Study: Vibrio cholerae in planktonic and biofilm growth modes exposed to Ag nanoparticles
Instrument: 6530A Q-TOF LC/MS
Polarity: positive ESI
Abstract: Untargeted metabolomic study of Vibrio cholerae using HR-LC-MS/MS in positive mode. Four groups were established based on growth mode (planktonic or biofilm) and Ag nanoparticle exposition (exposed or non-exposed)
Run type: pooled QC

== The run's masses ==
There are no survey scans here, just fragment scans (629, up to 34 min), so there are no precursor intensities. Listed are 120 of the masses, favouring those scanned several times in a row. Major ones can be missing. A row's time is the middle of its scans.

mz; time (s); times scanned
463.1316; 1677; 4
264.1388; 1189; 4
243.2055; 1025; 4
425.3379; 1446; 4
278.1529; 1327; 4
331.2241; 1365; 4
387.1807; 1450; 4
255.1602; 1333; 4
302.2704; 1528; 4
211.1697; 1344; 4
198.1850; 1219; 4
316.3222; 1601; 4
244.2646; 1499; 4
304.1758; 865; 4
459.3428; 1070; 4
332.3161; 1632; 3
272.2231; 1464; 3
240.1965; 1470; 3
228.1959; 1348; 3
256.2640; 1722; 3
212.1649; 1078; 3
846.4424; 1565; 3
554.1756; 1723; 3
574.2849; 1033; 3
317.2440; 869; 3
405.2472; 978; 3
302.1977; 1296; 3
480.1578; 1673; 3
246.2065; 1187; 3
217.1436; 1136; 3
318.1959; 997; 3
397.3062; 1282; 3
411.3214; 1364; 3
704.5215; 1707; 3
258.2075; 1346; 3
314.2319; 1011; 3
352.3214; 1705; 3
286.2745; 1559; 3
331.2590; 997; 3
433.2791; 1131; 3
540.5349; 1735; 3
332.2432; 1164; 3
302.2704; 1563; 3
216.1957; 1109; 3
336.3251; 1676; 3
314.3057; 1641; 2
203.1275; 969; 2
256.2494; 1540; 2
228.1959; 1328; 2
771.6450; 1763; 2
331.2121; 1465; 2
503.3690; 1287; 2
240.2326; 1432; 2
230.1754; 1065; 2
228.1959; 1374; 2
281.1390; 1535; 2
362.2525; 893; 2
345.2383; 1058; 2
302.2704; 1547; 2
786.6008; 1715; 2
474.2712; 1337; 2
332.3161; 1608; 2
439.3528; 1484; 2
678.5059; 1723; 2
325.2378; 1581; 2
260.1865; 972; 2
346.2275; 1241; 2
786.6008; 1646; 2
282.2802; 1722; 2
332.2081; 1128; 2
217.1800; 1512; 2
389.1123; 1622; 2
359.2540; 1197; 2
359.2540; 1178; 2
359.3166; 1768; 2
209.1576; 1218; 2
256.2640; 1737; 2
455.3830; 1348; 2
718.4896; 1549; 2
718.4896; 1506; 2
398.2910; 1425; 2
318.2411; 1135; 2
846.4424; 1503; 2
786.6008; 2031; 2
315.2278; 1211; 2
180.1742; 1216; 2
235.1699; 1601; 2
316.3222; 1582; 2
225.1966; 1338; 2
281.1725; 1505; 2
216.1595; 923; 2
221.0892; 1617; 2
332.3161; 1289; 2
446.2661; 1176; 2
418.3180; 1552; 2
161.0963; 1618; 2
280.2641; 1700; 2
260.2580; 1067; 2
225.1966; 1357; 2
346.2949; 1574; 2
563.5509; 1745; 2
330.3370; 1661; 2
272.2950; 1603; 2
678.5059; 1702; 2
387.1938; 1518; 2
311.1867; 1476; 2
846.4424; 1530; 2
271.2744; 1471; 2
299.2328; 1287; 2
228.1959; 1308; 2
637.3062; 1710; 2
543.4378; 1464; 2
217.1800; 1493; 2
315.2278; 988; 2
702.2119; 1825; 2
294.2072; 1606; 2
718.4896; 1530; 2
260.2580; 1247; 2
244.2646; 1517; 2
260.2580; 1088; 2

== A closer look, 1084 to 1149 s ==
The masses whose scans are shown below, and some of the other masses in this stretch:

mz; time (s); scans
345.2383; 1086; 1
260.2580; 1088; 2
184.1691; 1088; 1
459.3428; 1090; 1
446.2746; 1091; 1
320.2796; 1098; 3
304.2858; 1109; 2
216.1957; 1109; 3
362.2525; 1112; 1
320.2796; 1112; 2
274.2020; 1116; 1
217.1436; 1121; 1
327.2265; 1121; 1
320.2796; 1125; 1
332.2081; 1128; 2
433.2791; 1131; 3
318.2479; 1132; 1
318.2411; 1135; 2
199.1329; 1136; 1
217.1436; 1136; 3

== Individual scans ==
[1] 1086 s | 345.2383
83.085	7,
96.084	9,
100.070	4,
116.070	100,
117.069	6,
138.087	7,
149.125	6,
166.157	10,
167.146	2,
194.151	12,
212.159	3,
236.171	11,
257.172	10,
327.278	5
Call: Tentative composition C17H33N2O5+. This scan alone may not settle the call. Estimated probability 0.84.
Peaks: 117.069 = C9H9+; 116.070 = C5H10NO2+; 83.085 = C6H11+

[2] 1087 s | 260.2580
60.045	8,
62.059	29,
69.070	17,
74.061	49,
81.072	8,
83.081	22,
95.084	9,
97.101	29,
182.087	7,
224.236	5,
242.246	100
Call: Mass differences fit H2O to 242.246. Low-mass fragments fit 62.059 C2H8NO+, 60.045 C2H6NO+. No formula scored well. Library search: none.

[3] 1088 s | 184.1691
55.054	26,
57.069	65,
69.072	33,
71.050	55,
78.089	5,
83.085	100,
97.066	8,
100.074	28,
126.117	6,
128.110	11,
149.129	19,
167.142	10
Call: The ion is C11H22NO+. This scan alone may not settle the call. Estimated probability 0.93.
Peaks: 167.142 = C11H19O+; 83.085 = C6H11+; 57.069 = C4H9+; 55.054 = C4H7+

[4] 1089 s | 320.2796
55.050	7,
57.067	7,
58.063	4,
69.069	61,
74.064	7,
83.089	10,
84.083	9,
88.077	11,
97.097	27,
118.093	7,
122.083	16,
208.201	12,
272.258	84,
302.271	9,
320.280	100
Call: Tentative composition C17H38NO4+. This scan alone may not settle the call. Estimated probability 0.76.
Peaks: 320.280 = precursor; 302.271 = C17H36NO3+; 272.258 = C16H34NO2+; 88.077 = C4H10NO+; 69.069 = C5H9+

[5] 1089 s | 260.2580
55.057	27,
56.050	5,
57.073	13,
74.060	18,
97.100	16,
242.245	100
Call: Mass differences fit H2O to 242.245. Low-mass fragments fit 74.060 C3H8NO+, 56.050 C3H6N+. No formula scored well. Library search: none.

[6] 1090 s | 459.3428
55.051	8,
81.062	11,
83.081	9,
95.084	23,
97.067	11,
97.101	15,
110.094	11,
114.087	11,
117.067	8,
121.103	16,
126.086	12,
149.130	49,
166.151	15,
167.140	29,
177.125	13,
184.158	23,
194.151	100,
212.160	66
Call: The ion is C24H47N2O6+. Another ion of the same compound would help confirm this. Some main peaks are unassigned, so the spectrum may be mixed.

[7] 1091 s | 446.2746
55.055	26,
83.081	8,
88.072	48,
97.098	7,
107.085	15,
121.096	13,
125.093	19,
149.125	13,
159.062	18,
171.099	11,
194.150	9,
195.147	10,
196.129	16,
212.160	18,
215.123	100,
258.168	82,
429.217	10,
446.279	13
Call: Low-mass fragments fit 121.096 C4H13N2O2+, 107.085 C8H11+, 55.055 C4H7+. No formula scored well. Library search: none.

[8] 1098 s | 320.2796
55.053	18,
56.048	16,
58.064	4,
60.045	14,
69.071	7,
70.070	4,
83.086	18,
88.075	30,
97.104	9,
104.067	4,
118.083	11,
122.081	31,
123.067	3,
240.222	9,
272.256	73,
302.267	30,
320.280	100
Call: Tentative composition C17H38NO4+. Estimated probability 0.65.
Chance of each structure for C17H37NO4 [M+H]+: [O-][N+](CCO)(CCO)CCCCCCCCCCCCCO (in silico) 12%; not listed 88%
Peaks: 320.280 = precursor; 302.267 = C17H36NO3+; 272.256 = C16H34NO2+; 122.081 = C4H12NO3+; 88.075 = C4H10NO+; 83.086 = C6H11+; 60.045 = C2H6NO+; 56.048 = C3H6N+

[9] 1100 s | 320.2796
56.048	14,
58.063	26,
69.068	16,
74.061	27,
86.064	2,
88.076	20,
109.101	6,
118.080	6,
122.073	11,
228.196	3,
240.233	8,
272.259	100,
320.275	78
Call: Formula candidates: C17H38NO4+, score 0.77. Under C17H38NO4+: fragments: 272.259 C16H34NO2+, 240.233 C15H30NO+, 109.101 C8H13+. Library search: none.

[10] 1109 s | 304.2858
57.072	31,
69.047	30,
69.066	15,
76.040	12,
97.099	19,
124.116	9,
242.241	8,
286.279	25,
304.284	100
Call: Tentative composition C17H38NO3+. This scan alone may not settle the call.

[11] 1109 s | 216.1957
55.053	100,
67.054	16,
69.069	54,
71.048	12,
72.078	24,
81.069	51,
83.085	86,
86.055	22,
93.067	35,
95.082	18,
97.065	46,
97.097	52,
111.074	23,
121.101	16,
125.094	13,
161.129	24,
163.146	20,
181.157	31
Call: The ion is C12H26NO2+. Estimated probability 1.00.
Peaks: 181.157 = C12H21O+; 121.101 = C9H13+; 97.065 = C6H9O+; 83.085 = C6H11+; 81.069 = C6H9+; 71.048 = C4H7O+; 69.069 = C5H9+; 67.054 = C5H7+; 55.053 = C4H7+

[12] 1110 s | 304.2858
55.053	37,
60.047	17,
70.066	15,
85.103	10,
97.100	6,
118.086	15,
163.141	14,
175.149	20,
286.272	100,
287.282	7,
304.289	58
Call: Mass differences fit H2O to 286.272. Low-mass fragments fit 118.086 C5H12NO2+, 97.100 C7H13+, 70.066 C4H8N+. No formula scored well. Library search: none.

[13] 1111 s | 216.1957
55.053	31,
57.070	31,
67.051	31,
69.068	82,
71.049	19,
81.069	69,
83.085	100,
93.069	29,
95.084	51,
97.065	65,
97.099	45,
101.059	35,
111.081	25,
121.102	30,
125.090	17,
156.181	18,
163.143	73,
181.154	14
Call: The ion is C12H26NO2+. Estimated probability 1.00.
Peaks: 121.102 = C9H13+; 111.081 = C7H11O+; 101.059 = C5H9O2+; 97.065 = C6H9O+; 95.084 = C7H11+; 93.069 = C7H9+; 83.085 = C6H11+; 81.069 = C6H9+; 71.049 = C4H7O+; 57.070 = C4H9+; 55.053 = C4H7+

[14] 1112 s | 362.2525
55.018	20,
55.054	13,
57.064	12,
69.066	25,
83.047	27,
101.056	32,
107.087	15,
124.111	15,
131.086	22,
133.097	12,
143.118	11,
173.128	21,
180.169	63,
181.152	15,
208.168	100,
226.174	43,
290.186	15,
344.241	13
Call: Tentative composition C18H36NO6+. This scan alone may not settle the call. Some main peaks are unassigned, so the spectrum may be mixed.

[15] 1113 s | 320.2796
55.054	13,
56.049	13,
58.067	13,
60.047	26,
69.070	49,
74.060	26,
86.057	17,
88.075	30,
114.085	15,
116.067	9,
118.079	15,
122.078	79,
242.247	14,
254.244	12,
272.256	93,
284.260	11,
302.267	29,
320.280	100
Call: Tentative composition C17H38NO4+. This scan alone may not settle the call. Estimated probability 0.90.
Peaks: 320.280 = precursor; 302.267 = C17H36NO3+; 272.256 = C16H34NO2+; 242.247 = C15H32NO+; 88.075 = C4H10NO+; 74.060 = C3H8NO+; 69.070 = C5H9+; 56.049 = C3H6N+; 55.054 = C4H7+

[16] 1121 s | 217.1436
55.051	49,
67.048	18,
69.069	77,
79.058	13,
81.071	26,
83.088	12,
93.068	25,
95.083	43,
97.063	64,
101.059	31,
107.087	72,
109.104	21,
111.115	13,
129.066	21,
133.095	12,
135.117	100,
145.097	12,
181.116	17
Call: The ion is C11H21O4+. This scan alone may not settle the call. Some main peaks are unassigned, so the spectrum may be mixed.

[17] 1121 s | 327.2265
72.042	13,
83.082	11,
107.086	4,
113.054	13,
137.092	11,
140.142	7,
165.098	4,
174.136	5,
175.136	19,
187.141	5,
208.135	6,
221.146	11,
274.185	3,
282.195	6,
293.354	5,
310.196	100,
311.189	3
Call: Tentative composition C17H31N2O4+. This scan alone may not settle the call.

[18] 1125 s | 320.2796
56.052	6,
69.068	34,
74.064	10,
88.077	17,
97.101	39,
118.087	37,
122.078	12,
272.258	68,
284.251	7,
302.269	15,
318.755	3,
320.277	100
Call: Ion C17H38NO4+, likely [M+H]+ of C17H37NO4; structure open. Estimated probability 0.70.
Chance of each structure for C17H37NO4 [M+H]+: [O-][N+](CCO)(CCO)CCCCCCCCCCCCCO (in silico) 4%; CCCCCCCCCCCC(O)C[N+]([O-])(CCO)CCO (in silico) 3%; CCCCCCCCCCC(O)CC[N+]([O-])(CCO)CCO (in silico) 3%; not listed 90%
Peaks: 320.277 = precursor; 302.269 = C17H36NO3+; 272.258 = C16H34NO2+; 118.087 = C5H12NO2+; 97.101 = C7H13+

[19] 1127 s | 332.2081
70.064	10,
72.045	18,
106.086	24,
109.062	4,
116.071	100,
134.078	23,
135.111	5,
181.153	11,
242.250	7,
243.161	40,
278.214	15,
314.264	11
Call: Low-mass fragments fit 116.071 C5H10NO2+, 106.086 C4H12NO2+, 72.045 C3H6NO+, 70.064 C4H8N+. Formula candidates: C16H30NO6+, score 0.47. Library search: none.

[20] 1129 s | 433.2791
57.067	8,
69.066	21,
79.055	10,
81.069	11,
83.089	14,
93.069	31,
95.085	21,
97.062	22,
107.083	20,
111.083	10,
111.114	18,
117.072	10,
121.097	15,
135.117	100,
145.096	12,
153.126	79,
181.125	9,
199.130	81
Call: The ion is C22H41O8+. Another ion of the same compound would help confirm this. Estimated probability 0.94.
Peaks: 153.126 = C10H17O+; 135.117 = C10H15+; 95.085 = C7H11+; 93.069 = C7H9+; 81.069 = C6H9+; 79.055 = C6H7+

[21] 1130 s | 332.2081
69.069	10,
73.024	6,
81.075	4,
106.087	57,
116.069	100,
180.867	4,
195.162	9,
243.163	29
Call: Low-mass fragments fit 106.087 C4H12NO2+, 69.069 C5H9+. No formula scored well. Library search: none.

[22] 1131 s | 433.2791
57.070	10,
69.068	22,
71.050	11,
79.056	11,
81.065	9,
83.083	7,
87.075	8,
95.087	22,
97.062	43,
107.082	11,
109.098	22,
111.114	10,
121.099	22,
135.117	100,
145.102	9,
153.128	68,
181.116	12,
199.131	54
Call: Tentative composition C22H41O8+. Another ion of the same compound would help confirm this. Estimated probability 0.73.
Peaks: 199.131 = C11H19O3+; 153.128 = C10H17O+; 145.102 = C11H13+; 135.117 = C10H15+; 71.050 = C4H7O+; 69.068 = C5H9+; 57.070 = C4H9+

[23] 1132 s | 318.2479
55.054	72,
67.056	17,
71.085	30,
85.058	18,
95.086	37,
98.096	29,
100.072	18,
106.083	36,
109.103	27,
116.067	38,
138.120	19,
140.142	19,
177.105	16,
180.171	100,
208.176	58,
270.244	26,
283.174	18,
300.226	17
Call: Mass differences fit CH4S to 270.244. Low-mass fragments fit 98.096 C6H12N+, 95.086 C7H11+, 71.085 C5H11+, 55.054 C4H7+. No formula scored well. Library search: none.

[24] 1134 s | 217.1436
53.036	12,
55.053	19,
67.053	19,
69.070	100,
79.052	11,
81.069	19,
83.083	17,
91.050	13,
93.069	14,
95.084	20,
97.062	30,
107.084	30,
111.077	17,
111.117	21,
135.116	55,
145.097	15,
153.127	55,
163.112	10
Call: [M+H]+ of C11H20O4, probably Undecanedioic acid, O=C(O)CCCCCCCCCC(=O)O. Estimated probability 0.84.
Chance of each structure for C11H20O4 [M+H]+: Undecanedioic acid, O=C(O)CCCCCCCCCC(=O)O 84%; not listed 16%
Peaks: 163.112 = C11H15O+; 153.127 = C10H17O+; 135.116 = C10H15+; 111.117 = C8H15+; 107.084 = C8H11+; 95.084 = C7H11+; 93.069 = C7H9+; 81.069 = C6H9+; 69.070 = C5H9+; 67.053 = C5H7+; 55.053 = C4H7+

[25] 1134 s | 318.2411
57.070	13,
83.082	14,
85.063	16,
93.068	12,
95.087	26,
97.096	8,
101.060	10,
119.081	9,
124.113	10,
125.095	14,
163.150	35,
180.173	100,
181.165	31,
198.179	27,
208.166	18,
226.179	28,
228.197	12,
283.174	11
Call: Low-mass fragments fit 57.070 C4H9+. No formula scored well. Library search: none.

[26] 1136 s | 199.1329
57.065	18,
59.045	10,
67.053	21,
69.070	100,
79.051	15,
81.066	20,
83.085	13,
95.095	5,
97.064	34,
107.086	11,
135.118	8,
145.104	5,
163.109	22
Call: Ion C11H19O3+, likely [M+H]+ of C11H18O3; structure open. Estimated probability 0.72.
Peaks: 135.118 = C10H15+; 107.086 = C8H11+; 97.064 = C6H9O+; 83.085 = C6H11+; 69.070 = C5H9+; 67.053 = C5H7+

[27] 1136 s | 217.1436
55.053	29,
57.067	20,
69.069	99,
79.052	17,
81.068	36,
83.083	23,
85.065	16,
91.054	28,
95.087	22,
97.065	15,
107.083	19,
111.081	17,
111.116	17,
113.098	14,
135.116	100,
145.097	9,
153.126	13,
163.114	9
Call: [M+H]+ of C11H20O4, probably Undecanedioic acid, O=C(O)CCCCCCCCCC(=O)O. Estimated probability 0.83.
Chance of each structure for C11H20O4 [M+H]+: Undecanedioic acid, O=C(O)CCCCCCCCCC(=O)O 83%; not listed 17%
Peaks: 135.116 = C10H15+; 111.116 = C8H15+; 111.081 = C7H11O+; 97.065 = C6H9O+; 91.054 = C7H7+; 85.065 = C5H9O+; 69.069 = C5H9+; 55.053 = C4H7+

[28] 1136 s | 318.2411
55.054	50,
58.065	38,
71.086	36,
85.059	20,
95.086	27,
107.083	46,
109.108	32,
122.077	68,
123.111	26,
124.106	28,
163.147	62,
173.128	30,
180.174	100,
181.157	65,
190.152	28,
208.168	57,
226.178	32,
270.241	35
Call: Low-mass fragments fit 95.086 C7H11+, 71.086 C5H11+, 58.065 C3H8N+, 55.054 C4H7+. No formula scored well. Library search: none.

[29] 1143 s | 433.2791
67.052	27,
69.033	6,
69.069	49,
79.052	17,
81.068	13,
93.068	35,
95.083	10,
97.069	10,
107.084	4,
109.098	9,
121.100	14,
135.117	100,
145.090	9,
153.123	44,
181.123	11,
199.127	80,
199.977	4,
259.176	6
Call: Elutes with scan 24, and the two masses fit one molecule, C11H20O4, as [M+H]+ there and [2M+H]+ here. The ion is then C22H41O8+.

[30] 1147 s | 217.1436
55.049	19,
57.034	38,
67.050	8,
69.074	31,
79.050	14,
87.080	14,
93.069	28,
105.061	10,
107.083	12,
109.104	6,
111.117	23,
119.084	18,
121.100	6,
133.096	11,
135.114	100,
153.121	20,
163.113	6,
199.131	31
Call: Ion C11H21O4+, likely [M+H]+ of C11H20O4; structure open. Some main peaks are unassigned, so the spectrum may be mixed.

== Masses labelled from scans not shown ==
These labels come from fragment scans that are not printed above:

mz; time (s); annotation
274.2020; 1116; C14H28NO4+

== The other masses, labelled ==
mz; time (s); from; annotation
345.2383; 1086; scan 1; tentatively C17H33N2O5+
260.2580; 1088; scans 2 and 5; no label
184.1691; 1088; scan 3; probably C11H22NO+
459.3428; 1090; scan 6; probably C24H47N2O6+ (the spectrum may be mixed)
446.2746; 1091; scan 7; no label
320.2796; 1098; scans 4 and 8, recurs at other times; tentatively C17H38NO4+ (perhaps background, or a peak's tail)
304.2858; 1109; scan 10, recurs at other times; tentatively C17H38NO3+ (perhaps background, or a peak's tail)
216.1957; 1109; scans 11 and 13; C12H26NO2+
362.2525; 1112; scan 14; tentatively C18H36NO6+ (the spectrum may be mixed)
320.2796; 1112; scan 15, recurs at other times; tentatively C17H38NO4+ (perhaps background, or a peak's tail)
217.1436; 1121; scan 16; probably C11H21O4+ (the spectrum may be mixed)
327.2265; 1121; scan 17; tentatively C17H31N2O4+
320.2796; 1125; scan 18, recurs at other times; probably C17H37NO4 [M+H]+ (perhaps background, or a peak's tail)
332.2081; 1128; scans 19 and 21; no label
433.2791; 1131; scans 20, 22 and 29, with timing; probably [2M+H]+ of the molecule that gives 217.1436 (likely Undecanedioic acid)
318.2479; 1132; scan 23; no label
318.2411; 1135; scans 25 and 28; no label
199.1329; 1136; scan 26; probably C11H18O3 [M+H]+
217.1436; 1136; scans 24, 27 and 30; likely Undecanedioic acid, C11H20O4 [M+H]+

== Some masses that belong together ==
- At 1136 s, 2 masses probably come from one molecule, likely Undecanedioic acid (C11H20O4): 217.1436 [M+H]+ and 433.2791 [2M+H]+.